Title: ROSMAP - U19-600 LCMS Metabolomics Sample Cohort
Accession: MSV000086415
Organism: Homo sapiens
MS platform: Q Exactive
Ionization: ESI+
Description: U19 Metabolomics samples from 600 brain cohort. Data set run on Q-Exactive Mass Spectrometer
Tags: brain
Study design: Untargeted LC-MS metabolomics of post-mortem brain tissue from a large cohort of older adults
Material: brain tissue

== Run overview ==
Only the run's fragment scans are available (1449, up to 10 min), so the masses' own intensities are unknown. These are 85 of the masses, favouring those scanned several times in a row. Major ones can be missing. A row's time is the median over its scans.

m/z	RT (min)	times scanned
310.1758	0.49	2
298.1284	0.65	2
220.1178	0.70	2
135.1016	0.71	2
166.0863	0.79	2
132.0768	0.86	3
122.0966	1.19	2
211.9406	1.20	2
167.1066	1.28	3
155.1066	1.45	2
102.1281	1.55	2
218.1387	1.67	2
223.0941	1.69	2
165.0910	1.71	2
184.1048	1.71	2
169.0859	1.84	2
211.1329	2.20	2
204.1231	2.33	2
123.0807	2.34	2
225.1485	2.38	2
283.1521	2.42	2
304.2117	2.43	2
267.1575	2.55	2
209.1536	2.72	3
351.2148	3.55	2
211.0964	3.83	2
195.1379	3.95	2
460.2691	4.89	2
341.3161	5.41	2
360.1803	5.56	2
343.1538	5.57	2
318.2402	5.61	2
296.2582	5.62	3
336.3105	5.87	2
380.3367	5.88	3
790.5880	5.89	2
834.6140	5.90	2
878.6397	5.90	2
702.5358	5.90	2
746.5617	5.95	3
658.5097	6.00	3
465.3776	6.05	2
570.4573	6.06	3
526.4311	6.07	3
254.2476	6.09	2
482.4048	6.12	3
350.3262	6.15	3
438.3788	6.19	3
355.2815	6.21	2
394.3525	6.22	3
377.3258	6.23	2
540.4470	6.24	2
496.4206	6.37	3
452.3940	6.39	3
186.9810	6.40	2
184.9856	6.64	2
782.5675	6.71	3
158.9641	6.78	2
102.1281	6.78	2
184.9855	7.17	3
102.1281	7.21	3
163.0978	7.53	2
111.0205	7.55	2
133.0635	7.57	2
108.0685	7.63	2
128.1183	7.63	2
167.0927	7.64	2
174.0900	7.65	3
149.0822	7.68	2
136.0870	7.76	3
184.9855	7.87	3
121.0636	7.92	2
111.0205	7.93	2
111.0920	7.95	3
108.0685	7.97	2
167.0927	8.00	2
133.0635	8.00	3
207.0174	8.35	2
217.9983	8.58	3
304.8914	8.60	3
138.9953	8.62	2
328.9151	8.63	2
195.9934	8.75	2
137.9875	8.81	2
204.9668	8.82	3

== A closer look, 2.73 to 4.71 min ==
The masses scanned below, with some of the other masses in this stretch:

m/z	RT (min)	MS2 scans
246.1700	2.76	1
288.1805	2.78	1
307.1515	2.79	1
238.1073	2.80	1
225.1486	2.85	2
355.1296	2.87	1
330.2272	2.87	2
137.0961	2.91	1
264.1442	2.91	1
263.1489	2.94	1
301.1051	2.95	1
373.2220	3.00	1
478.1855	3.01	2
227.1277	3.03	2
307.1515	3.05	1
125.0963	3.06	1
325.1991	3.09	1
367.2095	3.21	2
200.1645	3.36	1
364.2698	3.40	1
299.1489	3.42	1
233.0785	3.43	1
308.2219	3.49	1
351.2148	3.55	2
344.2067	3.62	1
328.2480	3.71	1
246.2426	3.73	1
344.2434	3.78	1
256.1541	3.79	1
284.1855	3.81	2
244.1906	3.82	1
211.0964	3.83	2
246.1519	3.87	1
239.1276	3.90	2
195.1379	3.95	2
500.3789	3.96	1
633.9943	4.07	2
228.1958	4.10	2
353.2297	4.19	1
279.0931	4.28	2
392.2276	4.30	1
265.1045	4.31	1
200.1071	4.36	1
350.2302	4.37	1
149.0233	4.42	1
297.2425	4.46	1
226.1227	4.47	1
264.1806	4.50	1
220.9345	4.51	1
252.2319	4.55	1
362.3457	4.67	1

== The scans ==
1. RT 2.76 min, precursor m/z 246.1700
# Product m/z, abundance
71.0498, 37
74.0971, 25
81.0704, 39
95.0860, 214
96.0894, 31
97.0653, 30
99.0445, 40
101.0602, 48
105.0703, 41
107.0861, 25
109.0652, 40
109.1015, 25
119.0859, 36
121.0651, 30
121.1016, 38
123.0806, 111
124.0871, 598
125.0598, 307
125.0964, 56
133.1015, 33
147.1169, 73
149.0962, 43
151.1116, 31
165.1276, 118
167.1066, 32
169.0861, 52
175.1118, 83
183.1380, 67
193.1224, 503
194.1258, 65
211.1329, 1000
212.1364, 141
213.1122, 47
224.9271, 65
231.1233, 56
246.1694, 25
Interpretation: Ion C12H24NO4+, likely [M+NH4]+ of C12H20O4; structure open.
Fragment ions: 246.1694: precursor | 211.1329: C12H19O3+ loss of H2O + NH3 | 193.1224: C12H17O2+ loss of 2 H2O + NH3 | 183.1380: C11H19O2+ loss of CH5NO2 | 175.1118: C12H15O+ | 169.0861: C9H13O3+ | 165.1276: C11H17O+ | 149.0962: C10H13O+ | 147.1169: C11H15+ | 125.0964: C8H13O+ | 125.0598: C7H9O2+ | 123.0806: C8H11O+ | 105.0703: C8H9+ | 101.0602: C5H9O2+ | 99.0445: C5H7O2+ | 95.0860: C7H11+

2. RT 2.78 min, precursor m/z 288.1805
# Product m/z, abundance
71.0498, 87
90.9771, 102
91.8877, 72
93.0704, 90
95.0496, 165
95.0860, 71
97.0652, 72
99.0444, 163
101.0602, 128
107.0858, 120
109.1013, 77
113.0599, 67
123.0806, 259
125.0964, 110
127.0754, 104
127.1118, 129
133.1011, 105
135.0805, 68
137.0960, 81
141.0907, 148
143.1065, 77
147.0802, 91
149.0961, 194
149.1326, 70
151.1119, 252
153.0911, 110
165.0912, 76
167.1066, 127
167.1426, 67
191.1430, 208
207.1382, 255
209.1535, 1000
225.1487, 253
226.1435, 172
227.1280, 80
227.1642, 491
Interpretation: Ion formula C14H26NO5+; adduct and structure open.
Fragment ions: 227.1642: C13H23O3+ loss of CH3NO2 | 227.1280: C12H19O4+ loss of C2H7NO | 226.1435: C12H20NO3+ loss of C2H6O2 | 225.1487: C13H21O3+ loss of CH5NO2 | 209.1535: C13H21O2+ loss of CH5NO3 | 207.1382: C13H19O2+ | 191.1430: C13H19O+ | 167.1426: C11H19O+ | 167.1066: C10H15O2+ | 153.0911: C9H13O2+ | 151.1119: C10H15O+ | 149.1326: C11H17+ | 149.0961: C10H13O+ | 147.0802: C10H11O+ | 143.1065: C8H15O2+ | 141.0907: C8H13O2+ | 137.0960: C9H13O+ | 135.0805: C9H11O+ | 133.1011: C10H13+ | 127.1118: C8H15O+ | 127.0754: C7H11O2+ | 125.0964: C8H13O+ | 123.0806: C8H11O+ | 113.0599: C6H9O2+ | 109.1013: C8H13+ | 107.0858: C8H11+ | 101.0602: C5H9O2+ | 99.0444: C5H7O2+ | 97.0652: C6H9O+ | 95.0860: C7H11+ | 95.0496: C6H7O+ | 93.0704: C7H9+ | 71.0498: C4H7O+

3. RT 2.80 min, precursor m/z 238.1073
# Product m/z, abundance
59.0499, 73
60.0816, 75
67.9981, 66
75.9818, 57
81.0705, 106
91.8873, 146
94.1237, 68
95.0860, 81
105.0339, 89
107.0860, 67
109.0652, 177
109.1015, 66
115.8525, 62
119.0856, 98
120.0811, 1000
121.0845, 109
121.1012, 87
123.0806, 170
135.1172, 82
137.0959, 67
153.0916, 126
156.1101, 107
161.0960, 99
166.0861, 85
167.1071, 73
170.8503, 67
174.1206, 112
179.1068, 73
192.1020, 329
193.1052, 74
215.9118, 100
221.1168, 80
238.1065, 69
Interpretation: [M+H]+ of C12H15NO4; best candidate, uncertain: N-lactoyl-phenylalanine, CC(O)C(=O)NC(Cc1ccccc1)C(=O)O. Likely class: Carboxylic acids and derivatives.
Candidates for C12H15NO4 [M+H]+, with the chance of each: 0.55 N-lactoyl-phenylalanine, CC(O)C(=O)NC(Cc1ccccc1)C(=O)O | 0.03 3-hydroxypropionyl phenylalanine, O=C(CCO)NC(Cc1ccccc1)C(=O)O | 0.42 other
Fragment ions: 238.1065: precursor | 192.1020: C11H14NO2+ loss of CH2O2 | 179.1068: C11H15O2+ loss of CHNO2 | 167.1071: C10H15O2+ loss of C2HNO2 | 166.0861: C9H12NO2+ loss of C3H4O2 | 161.0960: C11H13O+ loss of CH3NO3 | 153.0916: C9H13O2+ loss of C3H3NO2 | 137.0959: C9H13O+ | 135.1172: C10H15+ | 123.0806: C8H11O+ | 121.1012: C9H13+ | 120.0811: C8H10N+ | 119.0856: C9H11+ | 109.1015: C8H13+ | 109.0652: C7H9O+ | 107.0860: C8H11+ | 105.0339: C7H5O+ | 95.0860: C7H11+ | 81.0705: C6H9+ | 60.0816: C3H10N+ | 59.0499: C3H7O+

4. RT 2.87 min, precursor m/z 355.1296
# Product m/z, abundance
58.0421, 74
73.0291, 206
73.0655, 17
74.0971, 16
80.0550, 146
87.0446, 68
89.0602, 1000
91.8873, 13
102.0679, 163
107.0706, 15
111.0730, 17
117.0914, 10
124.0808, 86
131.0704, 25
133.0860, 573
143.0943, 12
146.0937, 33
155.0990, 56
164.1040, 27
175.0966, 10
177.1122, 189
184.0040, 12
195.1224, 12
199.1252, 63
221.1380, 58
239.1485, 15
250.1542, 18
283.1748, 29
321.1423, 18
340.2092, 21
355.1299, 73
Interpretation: Ion C14H24N2NaO5S+, likely [M+Na]+ of C14H24N2O5S; structure open. Likely class: Carboxylic acids and derivatives. This ion alone may not settle the call.
Fragment ions: 355.1299: precursor | 221.1380: C10H21O5+ | 199.1252: C8H20N2NaS+ | 177.1122: C8H17O4+ | 133.0860: C6H13O3+ | 89.0602: C4H9O2+ | 87.0446: C4H7O2+ | 73.0291: C3H5O2+

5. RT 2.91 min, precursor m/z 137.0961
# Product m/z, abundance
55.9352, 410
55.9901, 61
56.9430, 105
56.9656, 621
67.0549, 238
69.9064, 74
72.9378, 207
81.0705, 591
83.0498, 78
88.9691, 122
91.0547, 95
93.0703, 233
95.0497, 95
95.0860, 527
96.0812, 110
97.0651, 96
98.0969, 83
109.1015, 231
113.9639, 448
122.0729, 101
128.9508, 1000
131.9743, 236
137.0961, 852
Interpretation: Ion C9H13O+, likely [M+H]+ of C9H12O; structure open.

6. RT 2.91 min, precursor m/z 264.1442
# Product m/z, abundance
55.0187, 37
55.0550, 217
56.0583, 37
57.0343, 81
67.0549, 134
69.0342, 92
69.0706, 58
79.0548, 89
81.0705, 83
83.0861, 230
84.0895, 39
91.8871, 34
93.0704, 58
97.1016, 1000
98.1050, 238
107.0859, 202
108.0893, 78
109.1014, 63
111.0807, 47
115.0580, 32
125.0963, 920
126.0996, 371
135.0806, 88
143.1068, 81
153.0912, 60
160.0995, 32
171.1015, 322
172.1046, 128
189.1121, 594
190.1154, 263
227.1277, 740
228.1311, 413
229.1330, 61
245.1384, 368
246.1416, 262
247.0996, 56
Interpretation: Ion C11H22NO6+, likely [M+NH4]+ of C11H18O6; structure open.
Fragment ions: 189.1121: C9H17O4+ loss of C2H5NO2 | 171.1015: C9H15O3+ loss of C2H7NO3 | 153.0912: C9H13O2+ | 143.1068: C8H15O2+ | 135.0806: C9H11O+ | 125.0963: C8H13O+ | 111.0807: C7H11O+ | 109.1014: C8H13+ | 107.0859: C8H11+ | 97.1016: C7H13+ | 93.0704: C7H9+ | 83.0861: C6H11+ | 81.0705: C6H9+ | 79.0548: C6H7+ | 69.0706: C5H9+ | 69.0342: C4H5O+ | 67.0549: C5H7+ | 57.0343: C3H5O+ | 55.0550: C4H7+

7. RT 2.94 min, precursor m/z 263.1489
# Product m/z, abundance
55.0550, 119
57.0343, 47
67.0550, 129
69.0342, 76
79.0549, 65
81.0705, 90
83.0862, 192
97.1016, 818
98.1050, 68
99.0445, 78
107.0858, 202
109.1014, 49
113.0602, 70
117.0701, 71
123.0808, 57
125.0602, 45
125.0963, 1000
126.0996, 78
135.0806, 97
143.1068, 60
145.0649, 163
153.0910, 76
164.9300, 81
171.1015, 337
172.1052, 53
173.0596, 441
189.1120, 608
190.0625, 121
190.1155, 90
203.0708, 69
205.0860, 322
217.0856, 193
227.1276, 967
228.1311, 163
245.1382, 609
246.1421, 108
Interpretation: Tentative: MG 9:1;O2 (C12H22O6, [M+H]+). Belongs to monoacylglycerol.
Fragment ions: 245.1382: C12H21O5+ loss of H2O | 227.1276: C12H19O4+ loss of 2 H2O | 189.1120: C9H17O4+ loss of C3H6O2 | 171.1015: C9H15O3+ loss of C3H8O3 | 153.0910: C9H13O2+ | 143.1068: C8H15O2+ | 135.0806: C9H11O+ | 125.0963: C8H13O+ | 117.0701: C9H9+ | 109.1014: C8H13+ | 107.0858: C8H11+ | 97.1016: C7H13+ | 83.0862: C6H11+ | 81.0705: C6H9+ | 79.0549: C6H7+ | 69.0342: C4H5O+ | 67.0550: C5H7+ | 57.0343: C3H5O+ | 55.0550: C4H7+

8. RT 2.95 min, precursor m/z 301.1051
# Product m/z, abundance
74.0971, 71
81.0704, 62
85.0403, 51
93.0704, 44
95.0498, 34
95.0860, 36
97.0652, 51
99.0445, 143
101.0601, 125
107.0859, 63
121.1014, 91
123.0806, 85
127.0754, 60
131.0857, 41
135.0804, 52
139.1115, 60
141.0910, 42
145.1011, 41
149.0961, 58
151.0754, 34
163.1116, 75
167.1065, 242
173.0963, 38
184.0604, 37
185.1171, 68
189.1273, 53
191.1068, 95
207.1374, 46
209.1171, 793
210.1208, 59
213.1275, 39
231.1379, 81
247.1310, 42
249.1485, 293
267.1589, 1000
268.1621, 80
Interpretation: Elutes with scan 7, and together they fit one molecule, C12H22O6, as [M+H]+ there and [M+K]+ here. From this scan alone: Fragments with one fitting formula: 163.1116 C11H15O+, 149.0961 C10H13O+, 135.0804 C9H11O+, 127.0754 C7H11O2+, 123.0806 C8H11O+, 121.1014 C9H13+, 107.0859 C8H11+, 101.0601 C5H9O2+, 99.0445 C5H7O2+, 97.0652 C6H9O+, 85.0403 C3H5N2O+, 81.0704 C6H9+.

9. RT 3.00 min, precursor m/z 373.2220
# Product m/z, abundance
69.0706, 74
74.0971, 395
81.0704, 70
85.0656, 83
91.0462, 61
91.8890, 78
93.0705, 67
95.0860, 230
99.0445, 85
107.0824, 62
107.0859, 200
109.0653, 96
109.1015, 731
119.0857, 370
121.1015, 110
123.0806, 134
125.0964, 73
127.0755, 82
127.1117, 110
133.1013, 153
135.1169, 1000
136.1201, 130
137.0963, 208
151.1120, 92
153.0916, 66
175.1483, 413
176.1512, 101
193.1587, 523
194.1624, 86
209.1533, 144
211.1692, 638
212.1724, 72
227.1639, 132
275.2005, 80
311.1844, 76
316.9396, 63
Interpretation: Ion C19H33O7+, likely [M+H]+ of C19H32O7; structure open. Likely class: Fatty Acyls.
Candidates for C19H32O7 [M+H]+, with the chance of each: 0.12 CC1=CC(=O)CC(C)(C)C1CCC(C)OC1OC(CO)C(O)C(O)C1O | 0.88 other
Fragment ions: 275.2005: C18H27O2+ | 227.1639: C13H23O3+ | 211.1692: C13H23O2+ | 209.1533: C13H21O2+ | 193.1587: C13H21O+ | 175.1483: C13H19+ | 153.0916: C9H13O2+ | 151.1120: C10H15O+ | 137.0963: C9H13O+ | 135.1169: C10H15+ | 133.1013: C10H13+ | 127.1117: C8H15O+ | 127.0755: C7H11O2+ | 125.0964: C8H13O+ | 123.0806: C8H11O+ | 121.1015: C9H13+ | 119.0857: C9H11+ | 109.1015: C8H13+ | 109.0653: C7H9O+ | 107.0859: C8H11+ | 99.0445: C5H7O2+ | 95.0860: C7H11+ | 93.0705: C7H9+ | 85.0656: C5H9O+ | 81.0704: C6H9+ | 69.0706: C5H9+

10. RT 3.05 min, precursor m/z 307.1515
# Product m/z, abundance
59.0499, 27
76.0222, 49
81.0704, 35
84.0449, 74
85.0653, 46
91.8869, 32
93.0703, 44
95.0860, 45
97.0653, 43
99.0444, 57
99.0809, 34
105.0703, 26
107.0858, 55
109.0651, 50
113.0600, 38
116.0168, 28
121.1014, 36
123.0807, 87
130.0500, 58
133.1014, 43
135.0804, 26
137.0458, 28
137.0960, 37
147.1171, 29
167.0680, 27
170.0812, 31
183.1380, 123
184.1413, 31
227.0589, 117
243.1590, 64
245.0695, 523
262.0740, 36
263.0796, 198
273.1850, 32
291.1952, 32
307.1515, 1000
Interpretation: Best ion formula, uncertain: C15H24NaO5+.

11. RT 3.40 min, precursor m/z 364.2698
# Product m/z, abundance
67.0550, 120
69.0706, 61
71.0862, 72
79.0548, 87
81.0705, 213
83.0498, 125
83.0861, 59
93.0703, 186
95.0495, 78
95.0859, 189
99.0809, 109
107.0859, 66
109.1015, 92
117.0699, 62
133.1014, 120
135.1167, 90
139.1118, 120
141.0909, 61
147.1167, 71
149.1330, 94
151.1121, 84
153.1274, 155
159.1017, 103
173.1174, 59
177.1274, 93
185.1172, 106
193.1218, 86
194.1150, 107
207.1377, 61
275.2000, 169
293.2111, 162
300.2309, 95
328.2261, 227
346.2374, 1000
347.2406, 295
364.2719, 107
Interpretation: Ion C18H38NO6+, likely [M+NH4]+ of C18H34O6; structure open. Likely class: Fatty Acyls.
Fragment ions: 364.2719: precursor | 293.2111: C18H29O3+ | 193.1218: C12H17O2+ | 185.1172: C10H17O3+ | 177.1274: C12H17O+ | 173.1174: C9H17O3+ | 159.1017: C8H15O3+ | 153.1274: C10H17O+ | 151.1121: C10H15O+ | 149.1330: C11H17+ | 147.1167: C11H15+ | 141.0909: C8H13O2+ | 139.1118: C9H15O+ | 135.1167: C10H15+ | 133.1014: C10H13+ | 117.0699: C9H9+ | 109.1015: C8H13+ | 107.0859: C8H11+ | 99.0809: C6H11O+ | 95.0859: C7H11+ | 95.0495: C6H7O+ | 93.0703: C7H9+ | 83.0861: C6H11+ | 83.0498: C5H7O+ | 81.0705: C6H9+ | 79.0548: C6H7+ | 71.0862: C5H11+ | 69.0706: C5H9+ | 67.0550: C5H7+

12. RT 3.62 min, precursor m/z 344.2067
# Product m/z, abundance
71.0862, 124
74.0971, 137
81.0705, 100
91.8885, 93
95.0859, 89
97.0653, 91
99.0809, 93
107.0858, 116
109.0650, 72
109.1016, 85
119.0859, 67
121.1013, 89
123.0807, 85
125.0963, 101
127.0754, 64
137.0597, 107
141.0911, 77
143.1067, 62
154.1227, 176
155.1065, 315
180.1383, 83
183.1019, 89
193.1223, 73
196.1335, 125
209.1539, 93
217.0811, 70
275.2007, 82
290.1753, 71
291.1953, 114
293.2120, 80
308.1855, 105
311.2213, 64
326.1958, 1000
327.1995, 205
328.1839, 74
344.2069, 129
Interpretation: Best ion formula, uncertain: C17H30NO6+.

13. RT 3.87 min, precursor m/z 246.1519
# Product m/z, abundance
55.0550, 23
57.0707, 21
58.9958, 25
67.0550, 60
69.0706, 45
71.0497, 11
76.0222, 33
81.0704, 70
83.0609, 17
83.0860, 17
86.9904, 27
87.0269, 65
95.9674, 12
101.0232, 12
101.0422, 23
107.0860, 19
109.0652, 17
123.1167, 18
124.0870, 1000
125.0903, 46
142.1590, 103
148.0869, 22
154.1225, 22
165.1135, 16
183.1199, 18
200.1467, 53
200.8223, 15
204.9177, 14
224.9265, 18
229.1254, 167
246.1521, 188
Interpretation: Ion formula C12H24NO2S+; adduct and structure open.

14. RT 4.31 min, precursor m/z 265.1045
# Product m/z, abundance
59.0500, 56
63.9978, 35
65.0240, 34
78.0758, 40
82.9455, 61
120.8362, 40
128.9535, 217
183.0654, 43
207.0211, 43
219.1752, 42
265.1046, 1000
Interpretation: Ion formula C12H18NaO5+; adduct and structure open. This ion alone may not settle the call.

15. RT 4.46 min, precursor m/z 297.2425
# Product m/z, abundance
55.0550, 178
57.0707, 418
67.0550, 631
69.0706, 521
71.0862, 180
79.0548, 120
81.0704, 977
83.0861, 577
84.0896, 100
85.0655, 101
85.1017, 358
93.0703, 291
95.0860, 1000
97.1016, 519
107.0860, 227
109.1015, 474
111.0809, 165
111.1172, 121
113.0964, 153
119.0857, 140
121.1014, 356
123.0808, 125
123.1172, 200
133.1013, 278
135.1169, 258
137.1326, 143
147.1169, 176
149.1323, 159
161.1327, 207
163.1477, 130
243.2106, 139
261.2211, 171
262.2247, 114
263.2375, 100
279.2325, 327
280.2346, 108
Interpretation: Tentatively the lipid FA 18:1;O2 (C18H34O4, [M+H-H2O]+).
Fragment ions: 279.2325: C18H31O2+ loss of H2O | 261.2211: C18H29O+ loss of 2 H2O | 243.2106: C18H27+ loss of 3 H2O | 163.1477: C12H19+ | 161.1327: C12H17+ | 149.1323: C11H17+ | 147.1169: C11H15+ | 137.1326: C10H17+ | 135.1169: C10H15+ | 133.1013: C10H13+ | 123.1172: C9H15+ | 123.0808: C8H11O+ | 121.1014: C9H13+ | 119.0857: C9H11+ | 113.0964: C7H13O+ | 111.1172: C8H15+ | 111.0809: C7H11O+ | 109.1015: C8H13+ | 107.0860: C8H11+ | 97.1016: C7H13+ | 95.0860: C7H11+ | 93.0703: C7H9+ | 85.1017: C6H13+ | 85.0655: C5H9O+ | 83.0861: C6H11+ | 81.0704: C6H9+ | 79.0548: C6H7+ | 71.0862: C5H11+ | 69.0706: C5H9+ | 67.0550: C5H7+ | 57.0707: C4H9+ | 55.0550: C4H7+

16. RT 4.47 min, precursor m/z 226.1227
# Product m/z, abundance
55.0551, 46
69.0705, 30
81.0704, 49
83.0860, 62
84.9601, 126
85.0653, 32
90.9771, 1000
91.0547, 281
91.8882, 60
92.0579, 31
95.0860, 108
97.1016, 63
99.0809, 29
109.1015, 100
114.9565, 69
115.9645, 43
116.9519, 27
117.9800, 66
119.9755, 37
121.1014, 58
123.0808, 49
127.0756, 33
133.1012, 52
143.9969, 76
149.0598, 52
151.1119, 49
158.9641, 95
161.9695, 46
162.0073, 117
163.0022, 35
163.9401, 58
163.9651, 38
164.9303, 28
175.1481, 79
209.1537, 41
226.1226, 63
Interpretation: Best ion formula, uncertain: C15H16NO+. Some main peaks are unassigned, so the spectrum may be mixed.

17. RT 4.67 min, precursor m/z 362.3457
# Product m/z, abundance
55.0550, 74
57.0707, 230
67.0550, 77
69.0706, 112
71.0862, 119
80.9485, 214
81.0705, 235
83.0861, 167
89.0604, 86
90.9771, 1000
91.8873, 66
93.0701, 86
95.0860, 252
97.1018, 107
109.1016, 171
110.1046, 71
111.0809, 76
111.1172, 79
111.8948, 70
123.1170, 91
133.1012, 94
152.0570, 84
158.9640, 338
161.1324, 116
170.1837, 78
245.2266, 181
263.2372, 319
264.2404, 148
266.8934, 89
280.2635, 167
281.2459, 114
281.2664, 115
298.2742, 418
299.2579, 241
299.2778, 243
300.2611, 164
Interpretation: Fragments with one fitting formula: 133.1012 C10H13+, 123.1170 C9H15+, 111.1172 C8H15+, 111.0809 C7H11O+, 109.1016 C8H13+, 97.1018 C7H13+, 95.0860 C7H11+, 93.0701 C7H9+, 89.0604 C4H9O2+, 83.0861 C6H11+, 81.0705 C6H9+.

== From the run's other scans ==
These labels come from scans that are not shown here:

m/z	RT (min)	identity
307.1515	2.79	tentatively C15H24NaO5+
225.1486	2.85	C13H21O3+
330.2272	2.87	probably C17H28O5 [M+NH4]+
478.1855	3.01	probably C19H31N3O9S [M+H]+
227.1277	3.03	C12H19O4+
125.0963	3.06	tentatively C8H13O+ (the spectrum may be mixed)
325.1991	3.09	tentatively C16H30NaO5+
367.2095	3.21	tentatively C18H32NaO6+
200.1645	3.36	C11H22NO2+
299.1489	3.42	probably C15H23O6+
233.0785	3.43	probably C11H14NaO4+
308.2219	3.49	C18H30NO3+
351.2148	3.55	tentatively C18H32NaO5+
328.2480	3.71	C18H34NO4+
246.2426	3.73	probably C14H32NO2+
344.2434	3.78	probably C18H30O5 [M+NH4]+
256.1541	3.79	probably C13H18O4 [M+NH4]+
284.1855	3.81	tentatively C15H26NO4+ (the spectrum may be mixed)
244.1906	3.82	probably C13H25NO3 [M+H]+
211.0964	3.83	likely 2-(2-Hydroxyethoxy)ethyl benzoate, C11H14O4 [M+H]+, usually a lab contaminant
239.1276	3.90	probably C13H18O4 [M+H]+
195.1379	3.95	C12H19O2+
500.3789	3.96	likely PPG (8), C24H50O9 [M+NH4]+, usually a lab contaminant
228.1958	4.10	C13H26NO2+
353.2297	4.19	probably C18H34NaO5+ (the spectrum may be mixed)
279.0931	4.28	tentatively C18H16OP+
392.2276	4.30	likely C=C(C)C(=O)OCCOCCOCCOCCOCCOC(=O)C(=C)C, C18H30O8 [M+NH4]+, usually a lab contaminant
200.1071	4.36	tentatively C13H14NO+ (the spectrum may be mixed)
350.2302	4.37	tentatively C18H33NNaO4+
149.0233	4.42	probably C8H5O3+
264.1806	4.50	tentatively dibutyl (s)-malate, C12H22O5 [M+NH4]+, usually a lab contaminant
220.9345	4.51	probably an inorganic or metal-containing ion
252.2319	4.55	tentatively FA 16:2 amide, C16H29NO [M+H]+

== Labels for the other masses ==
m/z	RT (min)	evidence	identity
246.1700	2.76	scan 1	probably C12H20O4 [M+NH4]+
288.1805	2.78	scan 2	C14H26NO5+
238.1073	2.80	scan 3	tentatively N-lactoyl-phenylalanine, C12H15NO4 [M+H]+
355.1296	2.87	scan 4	probably C14H24N2O5S [M+Na]+
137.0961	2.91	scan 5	probably C9H12O [M+H]+
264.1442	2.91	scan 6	probably C11H18O6 [M+NH4]+
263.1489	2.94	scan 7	tentatively MG 9:1;O2 or an isomer, C12H22O6 [M+H]+
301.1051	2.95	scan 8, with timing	probably [M+K]+ of the molecule that gives 263.1489 (tentatively MG 9:1;O2 or an isomer)
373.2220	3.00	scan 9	probably C19H32O7 [M+H]+
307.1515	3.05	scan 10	tentatively C15H24NaO5+
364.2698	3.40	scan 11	probably C18H34O6 [M+NH4]+
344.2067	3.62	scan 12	tentatively C17H30NO6+
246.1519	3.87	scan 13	probably C12H24NO2S+
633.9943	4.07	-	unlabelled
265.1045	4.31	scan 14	probably C12H18NaO5+
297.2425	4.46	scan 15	tentatively FA 18:1;O2, C18H34O4 [M+H-H2O]+
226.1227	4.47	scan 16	tentatively C15H16NO+ (the spectrum may be mixed)
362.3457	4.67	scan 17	unlabelled

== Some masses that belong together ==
- At 2.94 min, 2 masses probably come from one molecule, tentatively MG 9:1;O2 or an isomer (C12H22O6): 263.1489 [M+H]+ and 301.1051 [M+K]+.